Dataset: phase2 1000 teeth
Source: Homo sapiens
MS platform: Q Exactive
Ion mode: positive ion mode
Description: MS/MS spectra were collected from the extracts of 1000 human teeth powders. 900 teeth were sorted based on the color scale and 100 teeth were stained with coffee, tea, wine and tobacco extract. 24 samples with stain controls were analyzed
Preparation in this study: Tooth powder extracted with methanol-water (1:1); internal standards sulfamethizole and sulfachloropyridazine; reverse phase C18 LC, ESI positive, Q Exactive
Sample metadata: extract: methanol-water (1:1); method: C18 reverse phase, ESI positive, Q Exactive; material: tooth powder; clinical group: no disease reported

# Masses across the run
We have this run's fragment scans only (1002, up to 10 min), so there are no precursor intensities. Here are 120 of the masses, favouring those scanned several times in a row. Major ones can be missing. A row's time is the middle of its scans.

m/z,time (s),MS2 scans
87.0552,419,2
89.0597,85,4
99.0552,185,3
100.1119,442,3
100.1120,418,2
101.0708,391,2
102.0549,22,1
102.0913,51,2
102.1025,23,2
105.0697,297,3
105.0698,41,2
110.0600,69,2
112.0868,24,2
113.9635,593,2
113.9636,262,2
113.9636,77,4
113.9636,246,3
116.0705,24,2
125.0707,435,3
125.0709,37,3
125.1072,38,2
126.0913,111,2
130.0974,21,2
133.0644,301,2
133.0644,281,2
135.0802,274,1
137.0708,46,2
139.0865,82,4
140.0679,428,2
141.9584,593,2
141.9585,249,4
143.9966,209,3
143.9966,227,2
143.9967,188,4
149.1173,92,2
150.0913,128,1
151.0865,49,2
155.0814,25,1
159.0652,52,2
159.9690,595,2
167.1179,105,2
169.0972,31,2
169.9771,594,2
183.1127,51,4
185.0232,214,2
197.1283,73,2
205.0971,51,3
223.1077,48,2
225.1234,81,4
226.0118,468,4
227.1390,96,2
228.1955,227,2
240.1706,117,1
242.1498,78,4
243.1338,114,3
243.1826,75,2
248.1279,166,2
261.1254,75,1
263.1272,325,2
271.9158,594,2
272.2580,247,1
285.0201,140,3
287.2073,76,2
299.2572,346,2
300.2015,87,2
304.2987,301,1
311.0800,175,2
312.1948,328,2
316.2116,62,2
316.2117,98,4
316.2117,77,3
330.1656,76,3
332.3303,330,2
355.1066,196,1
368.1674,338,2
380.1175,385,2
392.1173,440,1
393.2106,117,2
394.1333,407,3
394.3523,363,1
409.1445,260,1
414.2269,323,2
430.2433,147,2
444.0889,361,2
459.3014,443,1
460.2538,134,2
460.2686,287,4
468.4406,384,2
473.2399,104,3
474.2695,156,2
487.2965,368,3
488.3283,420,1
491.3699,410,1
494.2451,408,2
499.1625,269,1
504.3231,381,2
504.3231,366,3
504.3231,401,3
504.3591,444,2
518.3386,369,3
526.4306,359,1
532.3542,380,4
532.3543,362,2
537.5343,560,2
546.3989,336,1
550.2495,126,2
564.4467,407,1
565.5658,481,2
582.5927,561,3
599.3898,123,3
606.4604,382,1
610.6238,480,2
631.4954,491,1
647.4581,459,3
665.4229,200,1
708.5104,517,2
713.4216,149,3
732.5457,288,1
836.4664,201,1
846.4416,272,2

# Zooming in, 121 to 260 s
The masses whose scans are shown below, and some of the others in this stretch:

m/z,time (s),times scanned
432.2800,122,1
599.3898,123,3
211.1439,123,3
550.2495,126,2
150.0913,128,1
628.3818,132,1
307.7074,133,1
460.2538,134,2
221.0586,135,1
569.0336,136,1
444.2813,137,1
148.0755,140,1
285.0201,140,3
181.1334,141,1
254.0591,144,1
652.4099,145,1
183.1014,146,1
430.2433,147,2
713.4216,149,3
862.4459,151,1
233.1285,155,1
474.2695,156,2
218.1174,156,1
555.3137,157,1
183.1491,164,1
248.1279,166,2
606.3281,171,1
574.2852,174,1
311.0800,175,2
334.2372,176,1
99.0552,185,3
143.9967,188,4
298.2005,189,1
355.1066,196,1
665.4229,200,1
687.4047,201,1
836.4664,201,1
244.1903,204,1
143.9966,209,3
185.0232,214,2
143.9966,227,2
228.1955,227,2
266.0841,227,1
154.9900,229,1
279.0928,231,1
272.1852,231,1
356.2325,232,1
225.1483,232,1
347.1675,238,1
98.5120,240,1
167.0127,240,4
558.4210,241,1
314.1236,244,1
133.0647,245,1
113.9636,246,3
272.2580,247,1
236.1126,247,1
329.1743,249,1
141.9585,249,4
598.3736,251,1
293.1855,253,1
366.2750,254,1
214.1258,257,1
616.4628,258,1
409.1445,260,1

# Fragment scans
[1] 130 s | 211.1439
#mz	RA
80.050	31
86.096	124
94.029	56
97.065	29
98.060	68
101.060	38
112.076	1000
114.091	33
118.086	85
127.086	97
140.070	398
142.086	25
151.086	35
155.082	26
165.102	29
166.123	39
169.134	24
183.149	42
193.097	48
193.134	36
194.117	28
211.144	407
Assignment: Likely formula C11H18N2O2 ([M+H]+, ion C11H19N2O2+).
Annotated peaks:
86.096: C5H12N+
94.029: C5H4NO+
98.060: C5H8NO+
112.076: C6H10NO+
118.086: C5H12NO2+
127.086: C6H11N2O+
140.070: C7H10NO2+
183.149: C10H19N2O+
211.144: precursor
Possible structures for C11H18N2O2 [M+H]+ (probability):
Cyclo(proline-leucine), CC(C)CC1NC(=O)C2CCCN2C1=O: 0.14
3-methyl-N-(2-oxoazepan-3-yl)but-2-enamide, CC(C)=CC(=O)NC1CCCCNC1=O: 0.04
not listed: 0.82

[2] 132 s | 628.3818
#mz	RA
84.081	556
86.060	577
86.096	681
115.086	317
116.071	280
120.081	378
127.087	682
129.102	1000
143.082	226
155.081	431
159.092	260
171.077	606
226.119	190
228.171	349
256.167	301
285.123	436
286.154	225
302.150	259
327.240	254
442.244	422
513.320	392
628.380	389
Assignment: Likely formula C32H49N7O6 ([M+H]+, ion C32H50N7O6+). Likely class: Polypeptides.
Annotated peaks:
84.081: C5H10N+
86.060: C4H8NO+
86.096: C5H12N+
115.086: C5H11N2O+
116.071: C5H10NO2+
120.081: C8H10N+
127.087: C6H11N2O+
129.102: C6H13N2O+
143.082: C6H11N2O2+
155.081: C7H11N2O2+
159.092: C10H11N2+
171.077: C7H11N2O3+
226.119: C10H16N3O3+
228.171: C11H22N3O2+
285.123: C16H17N2O3+
286.154: C16H20N3O2+
302.150: C16H20N3O3+
327.240: C16H31N4O3+
442.244: C23H32N5O4+
628.380: precursor

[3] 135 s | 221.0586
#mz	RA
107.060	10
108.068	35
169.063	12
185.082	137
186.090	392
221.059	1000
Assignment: Likely formula C10H9ClN4 ([M+H]+, ion C10H10ClN4+).
Annotated peaks:
185.082: C10H9N4+
186.090: C10H10N4+•
221.059: precursor
Possible structures for C10H9ClN4 [M+H]+ (probability):
4-N-(6-chloropyridazin-3-yl)benzene-1,4-diamine, Nc1ccc(Nc2ccc(Cl)nn2)cc1: 0.23
4-N-(5-chloropyrimidin-2-yl)benzene-1,4-diamine, Nc1ccc(Nc2ncc(Cl)cn2)cc1: 0.04
Nc1ccc(Nc2nccc(Cl)n2)cc1 (in silico): 0.03
not listed: 0.70

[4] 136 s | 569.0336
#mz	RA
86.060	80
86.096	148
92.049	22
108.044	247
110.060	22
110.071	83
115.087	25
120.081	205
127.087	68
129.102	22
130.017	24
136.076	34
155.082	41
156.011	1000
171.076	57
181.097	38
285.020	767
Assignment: Ion formula C20H19Cl2N8O4S2+; adduct and structure open. Likely class: Benzene and substituted derivatives.
Annotated peaks:
86.060: C4H8NO+
86.096: C5H12N+
108.044: C6H6NO+
110.071: C5H8N3+
120.081: C8H10N+
127.087: C6H11N2O+
155.082: C7H11N2O2+

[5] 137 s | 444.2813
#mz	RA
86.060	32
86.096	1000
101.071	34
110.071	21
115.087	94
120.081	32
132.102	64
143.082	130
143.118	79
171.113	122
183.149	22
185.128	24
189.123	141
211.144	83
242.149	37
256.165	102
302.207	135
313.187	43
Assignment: Likely formula C20H37N5O6 ([M+H]+, ion C20H38N5O6+). Likely class: Polypeptides.
Annotated peaks:
86.096: C5H12N+
115.087: C5H11N2O+
132.102: C6H14NO2+
143.082: C6H11N2O2+
143.118: C7H15N2O+
171.113: C8H15N2O2+
189.123: C8H17N2O3+
211.144: C11H19N2O2+
256.165: C12H22N3O3+
302.207: C14H28N3O4+
313.187: C14H25N4O4+

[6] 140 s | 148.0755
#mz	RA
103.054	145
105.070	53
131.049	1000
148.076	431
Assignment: Ion formula C9H10NO+; adduct and structure open. Likely class: Cinnamic acids and derivatives.
Annotated peaks:
103.054: C8H7+
105.070: C8H9+
131.049: C9H7O+
148.076: precursor

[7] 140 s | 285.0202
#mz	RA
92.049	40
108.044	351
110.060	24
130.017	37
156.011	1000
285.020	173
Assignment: C10H9ClN4O2S, seen as [M+H]+. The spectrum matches Sulfachloropyridazine, Nc1ccc(S(=O)(=O)Nc2ccc(Cl)nn2)cc1 (MSI level 2). Compound class: Benzenoids > Benzene and substituted derivatives.
Annotated peaks:
92.049: C6H6N+ from *c1ccc(N)cc1
108.044: C6H6NO+
110.060: C6H8NO+
130.017: C4H5ClN3+ from *Nc1ccc(Cl)nn1
156.011: C6H6NO2S+ from *S(=O)(=O)c1ccc(N)cc1
285.020: precursor

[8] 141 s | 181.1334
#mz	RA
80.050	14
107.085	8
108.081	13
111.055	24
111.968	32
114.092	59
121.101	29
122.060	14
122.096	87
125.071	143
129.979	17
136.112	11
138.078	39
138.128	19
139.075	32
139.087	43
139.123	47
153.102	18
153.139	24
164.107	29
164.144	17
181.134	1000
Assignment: Likely formula C10H16N2O ([M+H]+, ion C10H17N2O+).
Annotated peaks:
80.050: C5H6N+
107.085: C8H11+
108.081: C7H10N+
111.055: C5H7N2O+
114.092: C6H12NO+
121.101: C9H13+
122.060: C7H8NO+
122.096: C8H12N+
125.071: C6H9N2O+
136.112: C9H14N+
138.078: C7H10N2O+•
138.128: C9H16N+
139.087: C7H11N2O+
139.123: C8H15N2+
153.102: C8H13N2O+
153.139: C9H17N2+
164.107: C10H14NO+
181.134: precursor

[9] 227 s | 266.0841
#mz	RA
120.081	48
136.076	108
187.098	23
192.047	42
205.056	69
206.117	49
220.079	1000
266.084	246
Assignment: Ion formula C13H16NO3S+; adduct and structure open.
Annotated peaks:
120.081: C8H10N+
136.076: C8H10NO+
192.047: C10H10NOS+
206.117: C12H16NO2+
220.079: C12H14NOS+
266.084: precursor

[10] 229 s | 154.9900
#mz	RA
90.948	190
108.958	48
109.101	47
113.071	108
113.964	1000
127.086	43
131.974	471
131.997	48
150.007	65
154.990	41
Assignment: Likely inorganic or metal-containing ion.

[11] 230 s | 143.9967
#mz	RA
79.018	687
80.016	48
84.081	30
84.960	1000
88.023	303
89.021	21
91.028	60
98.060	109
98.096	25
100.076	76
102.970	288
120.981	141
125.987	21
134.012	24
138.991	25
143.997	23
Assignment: Likely calcium adduct ion: CaC3H6NO3+.

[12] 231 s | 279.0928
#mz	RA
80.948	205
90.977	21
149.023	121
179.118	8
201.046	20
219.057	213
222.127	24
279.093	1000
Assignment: Best ion formula, uncertain: C18H16OP+. This scan alone may not settle the call.

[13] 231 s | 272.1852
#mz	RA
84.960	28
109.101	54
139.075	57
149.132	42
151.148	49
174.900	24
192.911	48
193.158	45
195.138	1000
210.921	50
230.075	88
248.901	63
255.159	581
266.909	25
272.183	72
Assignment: Likely formula C14H22O4 ([M+NH4]+, ion C14H26NO4+).
Annotated peaks:
109.101: C8H13+
139.075: C8H11O2+
149.132: C11H17+
151.148: C11H19+
193.158: C13H21O+
195.138: C12H19O2+
255.159: C14H23O4+
272.183: precursor

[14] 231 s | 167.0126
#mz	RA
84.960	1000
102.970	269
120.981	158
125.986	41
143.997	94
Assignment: Likely inorganic or metal-containing ion.

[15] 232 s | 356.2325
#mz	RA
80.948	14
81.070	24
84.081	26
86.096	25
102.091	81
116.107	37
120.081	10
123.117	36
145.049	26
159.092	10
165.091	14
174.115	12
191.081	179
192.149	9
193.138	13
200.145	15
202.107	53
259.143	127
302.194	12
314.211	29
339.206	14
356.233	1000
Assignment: Best ion formula, uncertain: C21H30N3O2+.
Annotated peaks:
81.070: C6H9+
84.081: C5H10N+
86.096: C5H12N+
102.091: C5H12NO+
116.107: C6H14NO+
120.081: C8H10N+
123.117: C9H15+
159.092: C10H11N2+
165.091: C10H13O2+
191.081: C10H11N2O2+
192.149: C11H18N3+
259.143: C15H19N2O2+
314.211: C20H28NO2+
339.206: C21H27N2O2+
356.233: precursor

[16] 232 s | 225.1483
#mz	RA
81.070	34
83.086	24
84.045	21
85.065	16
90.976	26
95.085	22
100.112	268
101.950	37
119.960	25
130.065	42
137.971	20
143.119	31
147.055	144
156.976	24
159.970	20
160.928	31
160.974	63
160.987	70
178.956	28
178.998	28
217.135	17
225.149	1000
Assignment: Ion formula C13H21O3+; adduct and structure open. This scan alone may not settle the call.

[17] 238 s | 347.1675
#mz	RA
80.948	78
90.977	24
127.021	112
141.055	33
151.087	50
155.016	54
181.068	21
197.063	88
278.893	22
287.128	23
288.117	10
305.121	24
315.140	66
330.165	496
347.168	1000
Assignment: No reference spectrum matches. Ranked ion formulas (unconfirmed): C20H27O3S+ 0.17. Neutral losses: CH4O to 315.140.

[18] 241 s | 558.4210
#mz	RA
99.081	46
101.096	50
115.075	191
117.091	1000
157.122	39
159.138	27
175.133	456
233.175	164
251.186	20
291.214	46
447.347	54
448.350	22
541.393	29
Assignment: Tentatively PPG (9), CC(O)COC(C)COC(C)COC(C)COC(C)COC(C)COC(C)COC(C)COC(C)CO (C27H56O10, [M+NH4]+). Likely class: Organooxygen compounds.
Annotated peaks:
99.081: C6H11O+
101.096: C6H13O+
115.075: C6H11O2+
117.091: C6H13O2+
175.133: C9H19O3+
233.175: C12H25O4+
Possible structures for C27H56O10 [M+NH4]+ (probability):
PPG (9), CC(O)COC(C)COC(C)COC(C)COC(C)COC(C)COC(C)COC(C)COC(C)CO: 0.67
not listed: 0.33

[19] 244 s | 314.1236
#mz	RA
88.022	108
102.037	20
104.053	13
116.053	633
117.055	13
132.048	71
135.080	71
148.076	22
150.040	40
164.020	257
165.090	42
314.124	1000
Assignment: Formula only (level 4): C15H23NO2S2, [M+H]+.
Annotated peaks:
88.022: C3H6NS+
116.053: C5H10NS+
132.048: C5H10NOS+
135.080: C9H11O+
150.040: C5H12NS2+
164.020: C5H10NOS2+
165.090: C10H13O2+
314.124: precursor

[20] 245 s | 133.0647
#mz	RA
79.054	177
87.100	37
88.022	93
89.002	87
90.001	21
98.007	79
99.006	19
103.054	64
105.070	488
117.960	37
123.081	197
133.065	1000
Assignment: Ion formula C9H9O+; adduct and structure open. Likely class: Benzene and substituted derivatives.
Annotated peaks:
79.054: C6H7+
103.054: C8H7+
105.070: C8H9+
133.065: precursor

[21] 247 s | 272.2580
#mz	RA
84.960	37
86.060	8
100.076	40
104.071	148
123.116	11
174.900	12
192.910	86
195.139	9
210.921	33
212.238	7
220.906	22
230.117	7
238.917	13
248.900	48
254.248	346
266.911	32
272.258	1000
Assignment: Ion formula C16H34NO2+; adduct and structure open.
Annotated peaks:
100.076: C5H10NO+
104.071: C4H10NO2+
254.248: C16H32NO+
272.258: precursor

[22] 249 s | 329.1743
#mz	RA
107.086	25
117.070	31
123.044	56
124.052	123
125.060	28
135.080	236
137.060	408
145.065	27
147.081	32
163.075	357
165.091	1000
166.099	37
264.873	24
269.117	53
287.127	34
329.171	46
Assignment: Ion formula C20H25O4+; adduct and structure open.
Annotated peaks:
123.044: C7H7O2+
124.052: C7H8O2+•
135.080: C9H11O+
137.060: C8H9O2+
163.075: C10H11O2+
165.091: C10H13O2+
269.117: C17H17O3+
329.171: precursor

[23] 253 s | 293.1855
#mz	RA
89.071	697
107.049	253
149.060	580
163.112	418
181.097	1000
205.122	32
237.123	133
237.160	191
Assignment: Likely formula C16H24N2O3 ([M+H]+, ion C16H25N2O3+). Likely class: Benzene and substituted derivatives.
Annotated peaks:
89.071: C3H9N2O+
107.049: C7H7O+
149.060: C9H9O2+
163.112: C11H15O+
181.097: C9H13N2O2+
237.123: C12H17N2O3+
237.160: C13H21N2O2+
Possible structures for C16H24N2O3 [M+H]+ (probability):
CCC(=O)NNC(=O)CCc1ccc(O)c(C(C)(C)C)c1 (in silico): 0.19
not listed: 0.81

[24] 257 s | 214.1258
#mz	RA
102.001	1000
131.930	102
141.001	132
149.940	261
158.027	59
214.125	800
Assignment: Best structure, with high confidence: Octhilinone, CCCCCCCCn1sccc1=O (C11H19NOS, [M+H]+).
Annotated peaks:
102.001: C3H4NOS+
214.125: precursor
Possible structures for C11H19NOS [M+H]+ (probability):
Octhilinone, CCCCCCCCn1sccc1=O: 0.95
not listed: 0.05

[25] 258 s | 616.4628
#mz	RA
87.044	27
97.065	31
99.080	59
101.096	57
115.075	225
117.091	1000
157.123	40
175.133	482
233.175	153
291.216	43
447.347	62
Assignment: [M+NH4]+ of C30H62O11: PPG (10), CC(O)COC(C)COC(C)COC(C)COC(C)COC(C)COC(C)COC(C)COC(C)COC(C)CO, or an isomer much like it. Likely class: Organooxygen compounds.
Annotated peaks:
99.080: C6H11O+
101.096: C6H13O+
115.075: C6H11O2+
117.091: C6H13O2+
157.123: C9H17O2+
175.133: C9H19O3+
233.175: C12H25O4+
291.216: C15H31O5+
Possible structures for C30H62O11 [M+NH4]+ (probability):
PPG (10), CC(O)COC(C)COC(C)COC(C)COC(C)COC(C)COC(C)COC(C)COC(C)COC(C)CO: 0.48
CC(O)COC(C)COC(C)COC(C)COC(C)COCC(C)OCC(C)OCC(C)OCC(C)OCC(C)O: 0.10
not listed: 0.42

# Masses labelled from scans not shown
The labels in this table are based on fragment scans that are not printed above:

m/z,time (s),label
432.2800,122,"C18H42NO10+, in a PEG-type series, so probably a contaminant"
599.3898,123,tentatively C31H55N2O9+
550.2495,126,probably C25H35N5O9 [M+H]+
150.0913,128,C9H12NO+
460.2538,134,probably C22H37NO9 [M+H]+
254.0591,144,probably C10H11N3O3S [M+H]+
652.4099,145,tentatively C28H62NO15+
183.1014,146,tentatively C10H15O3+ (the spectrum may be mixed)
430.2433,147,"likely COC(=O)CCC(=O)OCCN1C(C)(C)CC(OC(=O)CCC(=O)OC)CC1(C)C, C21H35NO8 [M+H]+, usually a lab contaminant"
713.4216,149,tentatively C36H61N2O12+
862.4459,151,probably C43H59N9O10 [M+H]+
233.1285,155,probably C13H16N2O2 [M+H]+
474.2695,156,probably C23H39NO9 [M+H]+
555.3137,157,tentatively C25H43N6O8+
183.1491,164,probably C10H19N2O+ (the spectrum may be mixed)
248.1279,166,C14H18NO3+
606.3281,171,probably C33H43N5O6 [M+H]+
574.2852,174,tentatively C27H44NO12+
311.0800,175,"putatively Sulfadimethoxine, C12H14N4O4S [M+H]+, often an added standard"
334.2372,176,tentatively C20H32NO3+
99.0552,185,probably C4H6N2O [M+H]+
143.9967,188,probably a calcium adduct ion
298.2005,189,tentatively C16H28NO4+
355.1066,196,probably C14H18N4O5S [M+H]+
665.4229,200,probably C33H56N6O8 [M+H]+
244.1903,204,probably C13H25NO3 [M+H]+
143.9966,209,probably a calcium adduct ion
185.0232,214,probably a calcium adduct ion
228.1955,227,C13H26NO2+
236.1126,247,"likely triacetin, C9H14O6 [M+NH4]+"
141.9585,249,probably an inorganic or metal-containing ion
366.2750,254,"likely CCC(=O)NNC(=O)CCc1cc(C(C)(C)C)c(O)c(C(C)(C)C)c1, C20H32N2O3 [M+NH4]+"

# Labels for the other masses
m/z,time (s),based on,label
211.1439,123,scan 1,probably C11H18N2O2 [M+H]+
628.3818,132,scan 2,probably C32H49N7O6 [M+H]+
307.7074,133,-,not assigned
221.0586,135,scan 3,probably C10H9ClN4 [M+H]+
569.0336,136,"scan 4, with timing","probably [2M+H]+ of the molecule that gives 285.0201 (putatively Sulfachloropyridazine), often an added standard"
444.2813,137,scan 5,probably C20H37N5O6 [M+H]+
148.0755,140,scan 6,C9H10NO+
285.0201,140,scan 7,"putatively Sulfachloropyridazine, C10H9ClN4O2S [M+H]+, often an added standard"
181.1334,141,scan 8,probably C10H16N2O [M+H]+
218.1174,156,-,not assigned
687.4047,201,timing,probably [M+Na]+ of the molecule that gives 665.4229 (C33H56N6O8)
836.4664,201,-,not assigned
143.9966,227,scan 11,probably a calcium adduct ion
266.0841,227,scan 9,C13H16NO3S+
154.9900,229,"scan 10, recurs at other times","probably an inorganic or metal-containing ion (perhaps background, or a peak's tail)"
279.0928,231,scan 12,tentatively C18H16OP+
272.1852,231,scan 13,probably C14H22O4 [M+NH4]+
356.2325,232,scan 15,tentatively C21H30N3O2+
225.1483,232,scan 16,probably C13H21O3+
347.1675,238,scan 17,not assigned
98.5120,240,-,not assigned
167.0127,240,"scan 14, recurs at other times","probably an inorganic or metal-containing ion (perhaps background, or a peak's tail)"
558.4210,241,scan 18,"tentatively PPG (9), C27H56O10 [M+NH4]+, usually a lab contaminant"
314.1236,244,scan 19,probably C15H23NO2S2 [M+H]+
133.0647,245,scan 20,C9H9O+
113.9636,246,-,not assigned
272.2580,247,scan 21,C16H34NO2+
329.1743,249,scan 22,C20H25O4+
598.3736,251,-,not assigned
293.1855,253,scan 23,probably C16H24N2O3 [M+H]+
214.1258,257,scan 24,"Octhilinone, C11H19NOS [M+H]+, usually a lab contaminant"
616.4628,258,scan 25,"PPG (10) or an isomer, C30H62O11 [M+NH4]+, usually a lab contaminant"
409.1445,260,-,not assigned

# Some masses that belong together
- At 140 s, 2 masses probably come from one molecule, putatively Sulfachloropyridazine (C10H9ClN4O2S), often an added standard: 285.0201 [M+H]+ and 569.0336 [2M+H]+.
- At 200 s, 2 masses probably come from one molecule, C33H56N6O8: 665.4229 [M+H]+ and 687.4047 [M+Na]+.